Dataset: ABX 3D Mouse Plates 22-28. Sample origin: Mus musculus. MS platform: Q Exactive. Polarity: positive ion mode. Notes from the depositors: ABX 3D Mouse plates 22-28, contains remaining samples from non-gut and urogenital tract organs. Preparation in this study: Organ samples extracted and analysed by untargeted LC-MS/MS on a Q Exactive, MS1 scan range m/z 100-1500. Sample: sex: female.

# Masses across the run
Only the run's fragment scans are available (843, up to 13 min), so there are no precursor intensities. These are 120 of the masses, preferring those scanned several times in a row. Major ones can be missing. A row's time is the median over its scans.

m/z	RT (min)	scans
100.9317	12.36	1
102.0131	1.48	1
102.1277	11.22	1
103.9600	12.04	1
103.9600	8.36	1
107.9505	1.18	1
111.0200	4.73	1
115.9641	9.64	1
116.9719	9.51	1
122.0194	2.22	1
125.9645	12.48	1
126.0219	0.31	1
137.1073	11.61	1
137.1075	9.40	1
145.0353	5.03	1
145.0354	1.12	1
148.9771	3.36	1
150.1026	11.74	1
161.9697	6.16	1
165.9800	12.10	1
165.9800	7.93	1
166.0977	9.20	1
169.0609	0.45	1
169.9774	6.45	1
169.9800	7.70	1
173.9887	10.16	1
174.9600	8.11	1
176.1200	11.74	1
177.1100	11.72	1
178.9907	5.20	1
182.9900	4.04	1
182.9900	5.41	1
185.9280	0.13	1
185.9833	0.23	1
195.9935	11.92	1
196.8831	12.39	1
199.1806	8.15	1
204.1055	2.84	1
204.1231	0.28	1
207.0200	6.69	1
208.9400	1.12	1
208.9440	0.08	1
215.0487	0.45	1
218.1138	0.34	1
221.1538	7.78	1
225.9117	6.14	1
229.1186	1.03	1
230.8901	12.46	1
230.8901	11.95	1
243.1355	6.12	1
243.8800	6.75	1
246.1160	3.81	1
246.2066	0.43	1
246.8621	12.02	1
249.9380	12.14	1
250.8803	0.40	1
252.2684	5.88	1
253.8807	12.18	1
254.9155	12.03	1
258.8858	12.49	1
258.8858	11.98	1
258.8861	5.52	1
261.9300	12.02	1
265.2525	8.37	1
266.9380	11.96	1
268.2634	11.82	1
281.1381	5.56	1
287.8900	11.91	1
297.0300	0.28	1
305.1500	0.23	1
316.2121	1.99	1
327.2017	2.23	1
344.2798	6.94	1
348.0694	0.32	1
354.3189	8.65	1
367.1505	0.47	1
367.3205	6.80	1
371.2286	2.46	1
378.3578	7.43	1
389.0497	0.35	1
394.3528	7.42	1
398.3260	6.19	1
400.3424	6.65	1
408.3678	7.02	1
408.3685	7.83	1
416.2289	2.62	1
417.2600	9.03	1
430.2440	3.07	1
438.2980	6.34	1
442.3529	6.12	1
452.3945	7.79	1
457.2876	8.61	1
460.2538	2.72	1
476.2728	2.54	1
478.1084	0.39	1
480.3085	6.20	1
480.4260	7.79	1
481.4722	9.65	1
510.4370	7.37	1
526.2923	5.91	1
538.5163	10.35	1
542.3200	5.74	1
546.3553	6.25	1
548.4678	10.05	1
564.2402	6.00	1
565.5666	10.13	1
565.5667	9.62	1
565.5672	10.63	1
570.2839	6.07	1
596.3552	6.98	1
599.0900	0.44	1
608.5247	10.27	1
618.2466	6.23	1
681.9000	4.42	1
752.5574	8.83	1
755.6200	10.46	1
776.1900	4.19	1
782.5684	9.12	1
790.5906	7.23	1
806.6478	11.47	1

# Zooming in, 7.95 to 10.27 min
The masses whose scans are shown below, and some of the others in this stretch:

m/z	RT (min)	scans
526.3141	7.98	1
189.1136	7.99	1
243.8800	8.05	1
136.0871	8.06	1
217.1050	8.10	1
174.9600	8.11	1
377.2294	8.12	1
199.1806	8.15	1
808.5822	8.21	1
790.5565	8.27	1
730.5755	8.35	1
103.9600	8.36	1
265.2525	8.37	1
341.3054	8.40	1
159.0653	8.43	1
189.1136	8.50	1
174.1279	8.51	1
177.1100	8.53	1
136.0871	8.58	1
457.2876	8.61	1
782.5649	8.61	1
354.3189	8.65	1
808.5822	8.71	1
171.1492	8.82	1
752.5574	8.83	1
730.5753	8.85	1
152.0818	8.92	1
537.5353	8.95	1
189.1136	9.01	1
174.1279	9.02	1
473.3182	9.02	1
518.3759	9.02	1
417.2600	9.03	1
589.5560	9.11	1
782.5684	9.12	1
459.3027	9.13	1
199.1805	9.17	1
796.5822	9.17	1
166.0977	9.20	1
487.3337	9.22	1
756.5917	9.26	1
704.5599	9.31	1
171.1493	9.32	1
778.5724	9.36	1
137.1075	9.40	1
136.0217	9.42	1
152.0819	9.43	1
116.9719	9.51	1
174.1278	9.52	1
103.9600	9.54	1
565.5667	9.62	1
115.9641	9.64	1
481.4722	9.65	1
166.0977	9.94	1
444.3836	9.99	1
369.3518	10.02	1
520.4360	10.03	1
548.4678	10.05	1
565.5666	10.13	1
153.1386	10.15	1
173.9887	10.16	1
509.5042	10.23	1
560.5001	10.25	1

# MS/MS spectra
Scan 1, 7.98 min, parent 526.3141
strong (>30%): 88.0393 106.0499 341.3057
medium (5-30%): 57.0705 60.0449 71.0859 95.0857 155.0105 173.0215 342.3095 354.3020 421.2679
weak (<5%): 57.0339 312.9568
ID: Tentative: LPS 18:0 (C24H48NO9P, [M+H]+). Branching and the place of the chain on the backbone are not determined. Class: lysophosphatidylserine.

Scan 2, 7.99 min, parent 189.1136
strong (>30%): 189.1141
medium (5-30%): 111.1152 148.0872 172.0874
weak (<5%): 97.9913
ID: Fragments: 172.0874 C10H10N3+, 148.0872 C8H10N3+. Ion formula C10H13N4+; adduct and structure open.

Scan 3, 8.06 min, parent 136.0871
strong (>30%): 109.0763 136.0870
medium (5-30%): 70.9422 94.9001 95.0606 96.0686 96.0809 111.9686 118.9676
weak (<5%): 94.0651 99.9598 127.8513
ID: Ion formula C7H10N3+; adduct and structure open.

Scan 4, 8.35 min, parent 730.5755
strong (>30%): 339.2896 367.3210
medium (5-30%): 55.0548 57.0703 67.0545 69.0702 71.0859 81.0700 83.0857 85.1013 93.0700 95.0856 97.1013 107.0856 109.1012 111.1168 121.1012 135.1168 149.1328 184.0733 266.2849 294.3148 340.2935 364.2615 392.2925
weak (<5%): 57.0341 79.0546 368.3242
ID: Peaks explained: 367.3210 C23H43O3+, 339.2896 C21H39O3+. Ion formula C41H81NO7P+; adduct and structure open. Class: Glycerophospholipids.

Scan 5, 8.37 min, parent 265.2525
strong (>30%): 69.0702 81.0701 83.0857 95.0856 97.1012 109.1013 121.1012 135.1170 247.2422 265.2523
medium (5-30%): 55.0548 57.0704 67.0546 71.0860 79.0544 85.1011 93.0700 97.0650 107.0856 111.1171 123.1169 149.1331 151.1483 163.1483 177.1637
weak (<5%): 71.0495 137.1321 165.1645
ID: Fragment formulas: 247.2422 C18H31+, 97.1012 C7H13+, 95.0856 C7H11+, 83.0857 C6H11+, 81.0701 C6H9+, 69.0702 C5H9+. FA 18:1, C18H34O2, [M+H-H2O]+ (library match). (fatty acid)

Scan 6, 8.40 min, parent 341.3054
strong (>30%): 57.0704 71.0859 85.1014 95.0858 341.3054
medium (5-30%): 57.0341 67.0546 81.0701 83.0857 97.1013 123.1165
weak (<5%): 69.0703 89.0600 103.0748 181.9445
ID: Ion formula C21H41O3+; adduct and structure open. Class: Glycerolipids.

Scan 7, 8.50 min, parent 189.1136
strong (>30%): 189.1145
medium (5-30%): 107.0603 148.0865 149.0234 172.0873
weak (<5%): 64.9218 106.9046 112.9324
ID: Ion formula C10H13N4+; adduct and structure open.

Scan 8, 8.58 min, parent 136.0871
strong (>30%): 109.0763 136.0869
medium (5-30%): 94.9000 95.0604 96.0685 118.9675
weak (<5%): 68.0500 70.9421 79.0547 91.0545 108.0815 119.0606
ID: Ion formula C7H10N3+; adduct and structure open.

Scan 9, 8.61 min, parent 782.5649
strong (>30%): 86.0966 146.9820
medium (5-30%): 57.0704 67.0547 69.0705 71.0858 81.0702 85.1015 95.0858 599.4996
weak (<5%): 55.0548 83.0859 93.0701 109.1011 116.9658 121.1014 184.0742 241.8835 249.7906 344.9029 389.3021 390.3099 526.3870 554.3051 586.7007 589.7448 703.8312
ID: Best ion formula, uncertain: C42H82NNaO8P+. Class: Glycerophospholipids.

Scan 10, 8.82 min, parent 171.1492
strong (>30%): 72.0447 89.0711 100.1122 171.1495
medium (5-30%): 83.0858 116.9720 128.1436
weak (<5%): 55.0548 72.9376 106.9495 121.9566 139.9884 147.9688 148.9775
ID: Ion C9H19N2O+, likely [M+H]+ of C9H18N2O; structure open.

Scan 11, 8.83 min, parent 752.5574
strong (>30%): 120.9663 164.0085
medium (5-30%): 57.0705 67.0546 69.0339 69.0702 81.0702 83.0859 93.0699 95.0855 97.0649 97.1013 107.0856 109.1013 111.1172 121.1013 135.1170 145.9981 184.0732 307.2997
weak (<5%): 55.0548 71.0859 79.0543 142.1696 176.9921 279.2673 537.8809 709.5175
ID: Peaks explained: 164.0085 C2H8NNaO4P+, 95.0855 C7H11+, 81.0702 C6H9+. Best ion formula, uncertain: C41H80NNaO7P+. Class: Glycerophospholipids.

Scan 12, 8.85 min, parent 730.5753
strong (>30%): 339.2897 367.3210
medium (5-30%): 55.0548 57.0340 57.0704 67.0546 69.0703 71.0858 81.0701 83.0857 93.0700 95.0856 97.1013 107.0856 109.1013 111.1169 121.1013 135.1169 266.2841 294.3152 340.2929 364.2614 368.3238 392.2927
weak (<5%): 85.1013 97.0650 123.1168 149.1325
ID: Ion formula C41H81NO7P+; adduct and structure open. Class: Glycerophospholipids.

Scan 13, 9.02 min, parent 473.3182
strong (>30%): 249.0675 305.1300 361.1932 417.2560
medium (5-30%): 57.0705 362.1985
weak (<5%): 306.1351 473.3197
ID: Ion C29H46O3P+, likely [M+H]+ of C29H45O3P; structure open. Class: Benzene and substituted derivatives.
Chance of each structure for C29H45O3P [M+H]+:
  CC(C)(C)c1ccc(OP(C)(=O)Oc2ccc(C(C)(C)C)cc2C(C)(C)C)c(C(C)(C)C)c1 (0.25)
  bis(2,4-ditert-butylphenyl) methyl phosphite, COP(Oc1ccc(C(C)(C)C)cc1C(C)(C)C)Oc1ccc(C(C)(C)C)cc1C(C)(C)C (0.14)
  Cc1cc(C(C)(C)C)c(OP(O)Oc2ccc(C(C)(C)C)cc2C(C)(C)C)c(C(C)(C)C)c1 (0.11)
  not listed (0.50)

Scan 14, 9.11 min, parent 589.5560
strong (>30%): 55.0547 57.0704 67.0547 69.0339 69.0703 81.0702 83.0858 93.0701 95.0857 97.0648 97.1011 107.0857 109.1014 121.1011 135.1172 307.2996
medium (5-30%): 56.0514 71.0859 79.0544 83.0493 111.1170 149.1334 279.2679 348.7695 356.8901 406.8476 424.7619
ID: Ion C39H73O3+, likely [M+H]+ of C39H72O3; structure open.
Chance of each structure for C39H72O3 [M+H]+:
  CCCCCCCCC=CCCCCCCCC(=O)CCCOC(=O)CCCCCCCC=CCCCCCCCC (in silico) (0.12)
  19-(hydroxymethyl)octatriaconta-9,29-diene-18,21-dione, CCCCCCCCC=CCCCCCCCC(=O)CC(CO)C(=O)CCCCCCCC=CCCCCCCCC (0.07)
  CCCCCCCCC=CCCCCCCCC(=O)C(C)(CO)C(=O)CCCCCCCC=CCCCCCCCC (0.06)
  not listed (0.75)

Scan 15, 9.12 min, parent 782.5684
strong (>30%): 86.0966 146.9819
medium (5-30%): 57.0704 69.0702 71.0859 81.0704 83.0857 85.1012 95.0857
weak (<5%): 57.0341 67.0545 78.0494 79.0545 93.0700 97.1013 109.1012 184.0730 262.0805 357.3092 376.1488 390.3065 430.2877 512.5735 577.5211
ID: Fragment formulas: 146.9819 C2H5NaO4P+, 86.0966 C5H12N+, 57.0704 C4H9+. [M+Na]+ of PC 34:1, C42H82NO8P.

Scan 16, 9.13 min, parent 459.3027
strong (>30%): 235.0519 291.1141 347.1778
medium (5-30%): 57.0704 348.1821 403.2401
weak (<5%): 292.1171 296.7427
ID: Assigned product ions: 403.2401 C24H36O3P+, 347.1778 C20H28O3P+, 291.1141 C16H20O3P+, 235.0519 C12H12O3P+, 57.0704 C4H9+. Ion C28H44O3P+, likely [M+H]+ of C28H43O3P; structure open. Class: Benzene and substituted derivatives.
Chance of each structure for C28H43O3P [M+H]+:
  bis(2,4-ditert-butylphenyl) hydrogen phosphite, CC(C)(C)c1ccc(OP(O)Oc2ccc(C(C)(C)C)cc2C(C)(C)C)c(C(C)(C)C)c1 (0.49)
  bis(3,5-ditert-butylphenyl) hydrogen phosphite, CC(C)(C)c1cc(OP(O)Oc2cc(C(C)(C)C)cc(C(C)(C)C)c2)cc(C(C)(C)C)c1 (0.03)
  bis(3,4-ditert-butylphenyl) hydrogen phosphite, CC(C)(C)c1ccc(OP(O)Oc2ccc(C(C)(C)C)c(C(C)(C)C)c2)cc1C(C)(C)C (0.03)
  not listed (0.45)

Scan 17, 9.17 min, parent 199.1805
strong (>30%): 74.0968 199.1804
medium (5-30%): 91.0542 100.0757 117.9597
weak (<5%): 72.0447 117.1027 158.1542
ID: Ion C11H23N2O+, likely [M+H]+ of C11H22N2O; structure open. Class: Organic carbonic acids and derivatives.
Chance of each structure for C11H22N2O [M+H]+:
  3-cyclohexyl-1,1-diethylurea, CCN(CC)C(=O)NC1CCCCC1 (0.35)
  not listed (0.65)

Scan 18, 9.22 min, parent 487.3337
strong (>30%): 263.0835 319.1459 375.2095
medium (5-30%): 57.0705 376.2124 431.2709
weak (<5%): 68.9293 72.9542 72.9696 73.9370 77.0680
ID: Fragment formulas: 431.2709 C26H40O3P+, 375.2095 C22H32O3P+, 319.1459 C18H24O3P+, 263.0835 C14H16O3P+, 57.0705 C4H9+. Ion C30H48O3P+, likely [M+H]+ of C30H47O3P; structure open. Class: Benzene and substituted derivatives.
Chance of each structure for C30H47O3P [M+H]+:
  CCP(=O)(Oc1ccc(C(C)(C)C)cc1C(C)(C)C)Oc1ccc(C(C)(C)C)cc1C(C)(C)C (in silico) (0.08)
  bis(2,4-ditert-butyl-6-methylphenyl) hydrogen phosphite, Cc1cc(C(C)(C)C)cc(C(C)(C)C)c1OP(O)Oc1c(C)cc(C(C)(C)C)cc1C(C)(C)C (0.06)
  bis(2,4-ditert-butylphenyl) ethyl phosphite, CCOP(Oc1ccc(C(C)(C)C)cc1C(C)(C)C)Oc1ccc(C(C)(C)C)cc1C(C)(C)C (0.04)
  bis(2,6-ditert-butyl-4-methylphenyl) hydrogen phosphite, Cc1cc(C(C)(C)C)c(OP(O)Oc2c(C(C)(C)C)cc(C)cc2C(C)(C)C)c(C(C)(C)C)c1 (0.04)
  not listed (0.78)

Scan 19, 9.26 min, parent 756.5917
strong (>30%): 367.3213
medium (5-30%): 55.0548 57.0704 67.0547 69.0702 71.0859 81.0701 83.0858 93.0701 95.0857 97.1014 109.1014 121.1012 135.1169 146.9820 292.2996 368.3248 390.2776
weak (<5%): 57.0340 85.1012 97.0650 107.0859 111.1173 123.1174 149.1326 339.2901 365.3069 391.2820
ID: Ion C43H83NO7P+, likely [M+H]+ of C43H82NO7P; structure open. Class: Glycerophospholipids.

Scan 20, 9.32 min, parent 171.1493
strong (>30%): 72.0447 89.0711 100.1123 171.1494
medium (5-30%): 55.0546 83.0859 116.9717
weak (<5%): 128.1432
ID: Peaks explained: 89.0711 C3H9N2O+, 72.0447 C3H6NO+. Ion C9H19N2O+, likely [M+H]+ of C9H18N2O; structure open.

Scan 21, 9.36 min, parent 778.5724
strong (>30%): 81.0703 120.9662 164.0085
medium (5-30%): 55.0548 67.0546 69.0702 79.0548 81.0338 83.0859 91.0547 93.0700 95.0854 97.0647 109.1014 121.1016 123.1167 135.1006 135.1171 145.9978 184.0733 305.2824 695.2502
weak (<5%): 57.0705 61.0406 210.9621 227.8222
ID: Best ion formula, uncertain: C45H81NO7P+. This scan alone may not settle the call.

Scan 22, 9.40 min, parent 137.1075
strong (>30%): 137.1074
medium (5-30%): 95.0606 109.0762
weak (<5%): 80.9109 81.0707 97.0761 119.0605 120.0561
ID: Assigned ions: 109.0762 C6H9N2+, 97.0761 C5H9N2+, 95.0606 C5H7N2+. Ion C8H13N2+, likely [M+H]+ of C8H12N2; structure open.
Chance of each structure for C8H12N2 [M+H]+:
  2-Methyl-5-propylpyrazine, CCCc1cnc(C)cn1 (0.06)
  2-Methyl-3-propylpyrazine, CCCc1nccnc1C (0.05)
  3-methyl-4,5,6,7-tetrahydro-2H-indazole, Cc1[nH]nc2c1CCCC2 (0.04)
  not listed (0.85)

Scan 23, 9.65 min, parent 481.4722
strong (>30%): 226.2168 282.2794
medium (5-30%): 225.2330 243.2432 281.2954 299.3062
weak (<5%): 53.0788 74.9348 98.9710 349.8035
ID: Ion C30H61N2O2+, likely [M+H]+ of C30H60N2O2; structure open.
Chance of each structure for C30H60N2O2 [M+H]+:
  CCCCCCCCCCCCCCCC(=O)NCCNC(=O)CCCCCCCCCCC (in silico) (0.18)
  not listed (0.82)

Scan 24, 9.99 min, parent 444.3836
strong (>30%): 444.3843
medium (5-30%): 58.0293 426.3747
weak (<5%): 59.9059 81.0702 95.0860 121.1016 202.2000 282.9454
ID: Ion formula C29H50NO2+; adduct and structure open.

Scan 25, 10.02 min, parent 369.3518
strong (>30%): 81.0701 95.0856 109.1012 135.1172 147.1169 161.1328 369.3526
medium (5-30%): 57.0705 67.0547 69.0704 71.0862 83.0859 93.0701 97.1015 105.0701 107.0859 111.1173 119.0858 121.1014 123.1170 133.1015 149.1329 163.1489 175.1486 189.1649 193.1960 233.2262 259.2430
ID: Assigned product ions: 161.1328 C12H17+, 147.1169 C11H15+, 135.1172 C10H15+, 109.1012 C8H13+, 95.0856 C7H11+, 81.0701 C6H9+. Ion formula C27H45+; adduct and structure open. Class: Steroids and steroid derivatives.

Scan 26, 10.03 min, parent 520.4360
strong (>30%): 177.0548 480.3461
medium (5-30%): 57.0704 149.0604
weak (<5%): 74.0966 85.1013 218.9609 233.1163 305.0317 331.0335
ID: Fragment formulas: 177.0548 C10H9O3+, 57.0704 C4H9+. Ion C32H58NO4+, likely [M+NH4]+ of C32H54O4; structure open. Class: Cinnamic acids and derivatives.
Chance of each structure for C32H54O4 [M+NH4]+:
  Docosyl trans-ferulate, CCCCCCCCCCCCCCCCCCCCCCOC(=O)C=Cc1ccc(O)c(OC)c1 (0.09)
  CCCCCCCCCCCCCCCCCCOC(=O)C=Cc1ccc(OCC(C)C)c(OC)c1 (in silico) (0.03)
  not listed (0.88)

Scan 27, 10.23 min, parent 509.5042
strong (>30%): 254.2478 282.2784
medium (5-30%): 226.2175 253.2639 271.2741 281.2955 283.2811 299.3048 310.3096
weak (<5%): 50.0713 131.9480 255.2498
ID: Fragment formulas: 282.2784 C18H36NO+, 254.2478 C16H32NO+. Ion C32H65N2O2+, likely [M+H]+ of C32H64N2O2; structure open. Class: Fatty Acyls.
Chance of each structure for C32H64N2O2 [M+H]+:
  N-[2-(tetradecanoylamino)ethyl]hexadecanamide, CCCCCCCCCCCCCCCC(=O)NCCNC(=O)CCCCCCCCCCCCC (0.50)
  not listed (0.50)

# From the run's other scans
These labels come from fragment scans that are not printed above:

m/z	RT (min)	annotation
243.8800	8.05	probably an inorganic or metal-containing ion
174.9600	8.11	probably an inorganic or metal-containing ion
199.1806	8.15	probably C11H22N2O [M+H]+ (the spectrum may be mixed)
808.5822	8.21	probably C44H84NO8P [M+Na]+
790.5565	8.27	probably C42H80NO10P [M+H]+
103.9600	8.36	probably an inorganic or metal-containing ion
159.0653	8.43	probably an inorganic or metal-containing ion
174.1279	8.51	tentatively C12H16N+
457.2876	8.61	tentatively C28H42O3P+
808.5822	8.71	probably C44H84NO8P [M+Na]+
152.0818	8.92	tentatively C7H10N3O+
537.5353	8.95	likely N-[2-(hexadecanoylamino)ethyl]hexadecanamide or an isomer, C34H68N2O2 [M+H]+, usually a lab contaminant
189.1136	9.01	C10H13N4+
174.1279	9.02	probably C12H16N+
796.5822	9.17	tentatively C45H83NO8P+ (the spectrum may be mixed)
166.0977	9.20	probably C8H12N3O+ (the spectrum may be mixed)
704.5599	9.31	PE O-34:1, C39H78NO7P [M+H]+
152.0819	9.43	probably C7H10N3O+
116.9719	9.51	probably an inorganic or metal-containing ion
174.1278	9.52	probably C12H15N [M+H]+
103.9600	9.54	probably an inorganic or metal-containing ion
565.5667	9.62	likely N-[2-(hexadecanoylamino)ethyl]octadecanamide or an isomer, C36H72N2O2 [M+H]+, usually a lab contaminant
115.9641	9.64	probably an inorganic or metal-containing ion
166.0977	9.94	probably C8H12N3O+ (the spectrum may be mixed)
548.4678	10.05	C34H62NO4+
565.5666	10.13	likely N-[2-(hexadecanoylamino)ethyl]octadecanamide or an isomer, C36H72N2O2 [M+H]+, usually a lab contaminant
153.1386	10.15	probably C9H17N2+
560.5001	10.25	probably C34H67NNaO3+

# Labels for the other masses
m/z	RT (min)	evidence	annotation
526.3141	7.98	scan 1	tentatively LPS 18:0 or an isomer, C24H48NO9P [M+H]+
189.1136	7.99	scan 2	C10H13N4+
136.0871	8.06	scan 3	C7H10N3+
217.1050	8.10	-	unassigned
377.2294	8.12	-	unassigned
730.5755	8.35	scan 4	C41H81NO7P+
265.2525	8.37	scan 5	putatively FA 18:1, C18H34O2 [M+H-H2O]+
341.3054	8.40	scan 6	C21H41O3+
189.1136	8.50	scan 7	C10H13N4+
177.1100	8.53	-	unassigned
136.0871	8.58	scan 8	C7H10N3+
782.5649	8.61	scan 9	tentatively C42H82NNaO8P+
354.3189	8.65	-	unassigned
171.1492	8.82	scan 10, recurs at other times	probably C9H18N2O [M+H]+ (perhaps background, or a peak's tail)
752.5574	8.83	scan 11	tentatively C41H80NNaO7P+
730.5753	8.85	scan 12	C41H81NO7P+
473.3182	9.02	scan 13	probably C29H45O3P [M+H]+
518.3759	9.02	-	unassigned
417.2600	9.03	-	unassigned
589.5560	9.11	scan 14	probably C39H72O3 [M+H]+
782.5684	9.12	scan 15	PC 34:1, C42H82NO8P [M+Na]+
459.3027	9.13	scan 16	probably C28H43O3P [M+H]+
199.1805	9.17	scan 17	probably C11H22N2O [M+H]+
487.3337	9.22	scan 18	probably C30H47O3P [M+H]+
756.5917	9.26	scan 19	probably C43H82NO7P [M+H]+
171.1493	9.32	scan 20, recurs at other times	probably C9H18N2O [M+H]+ (perhaps background, or a peak's tail)
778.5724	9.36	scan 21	tentatively C45H81NO7P+
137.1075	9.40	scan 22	probably C8H12N2 [M+H]+
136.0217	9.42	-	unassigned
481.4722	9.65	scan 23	probably C30H60N2O2 [M+H]+
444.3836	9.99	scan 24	C29H50NO2+
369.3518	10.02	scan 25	C27H45+
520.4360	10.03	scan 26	probably C32H54O4 [M+NH4]+
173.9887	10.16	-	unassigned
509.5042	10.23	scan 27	probably C32H64N2O2 [M+H]+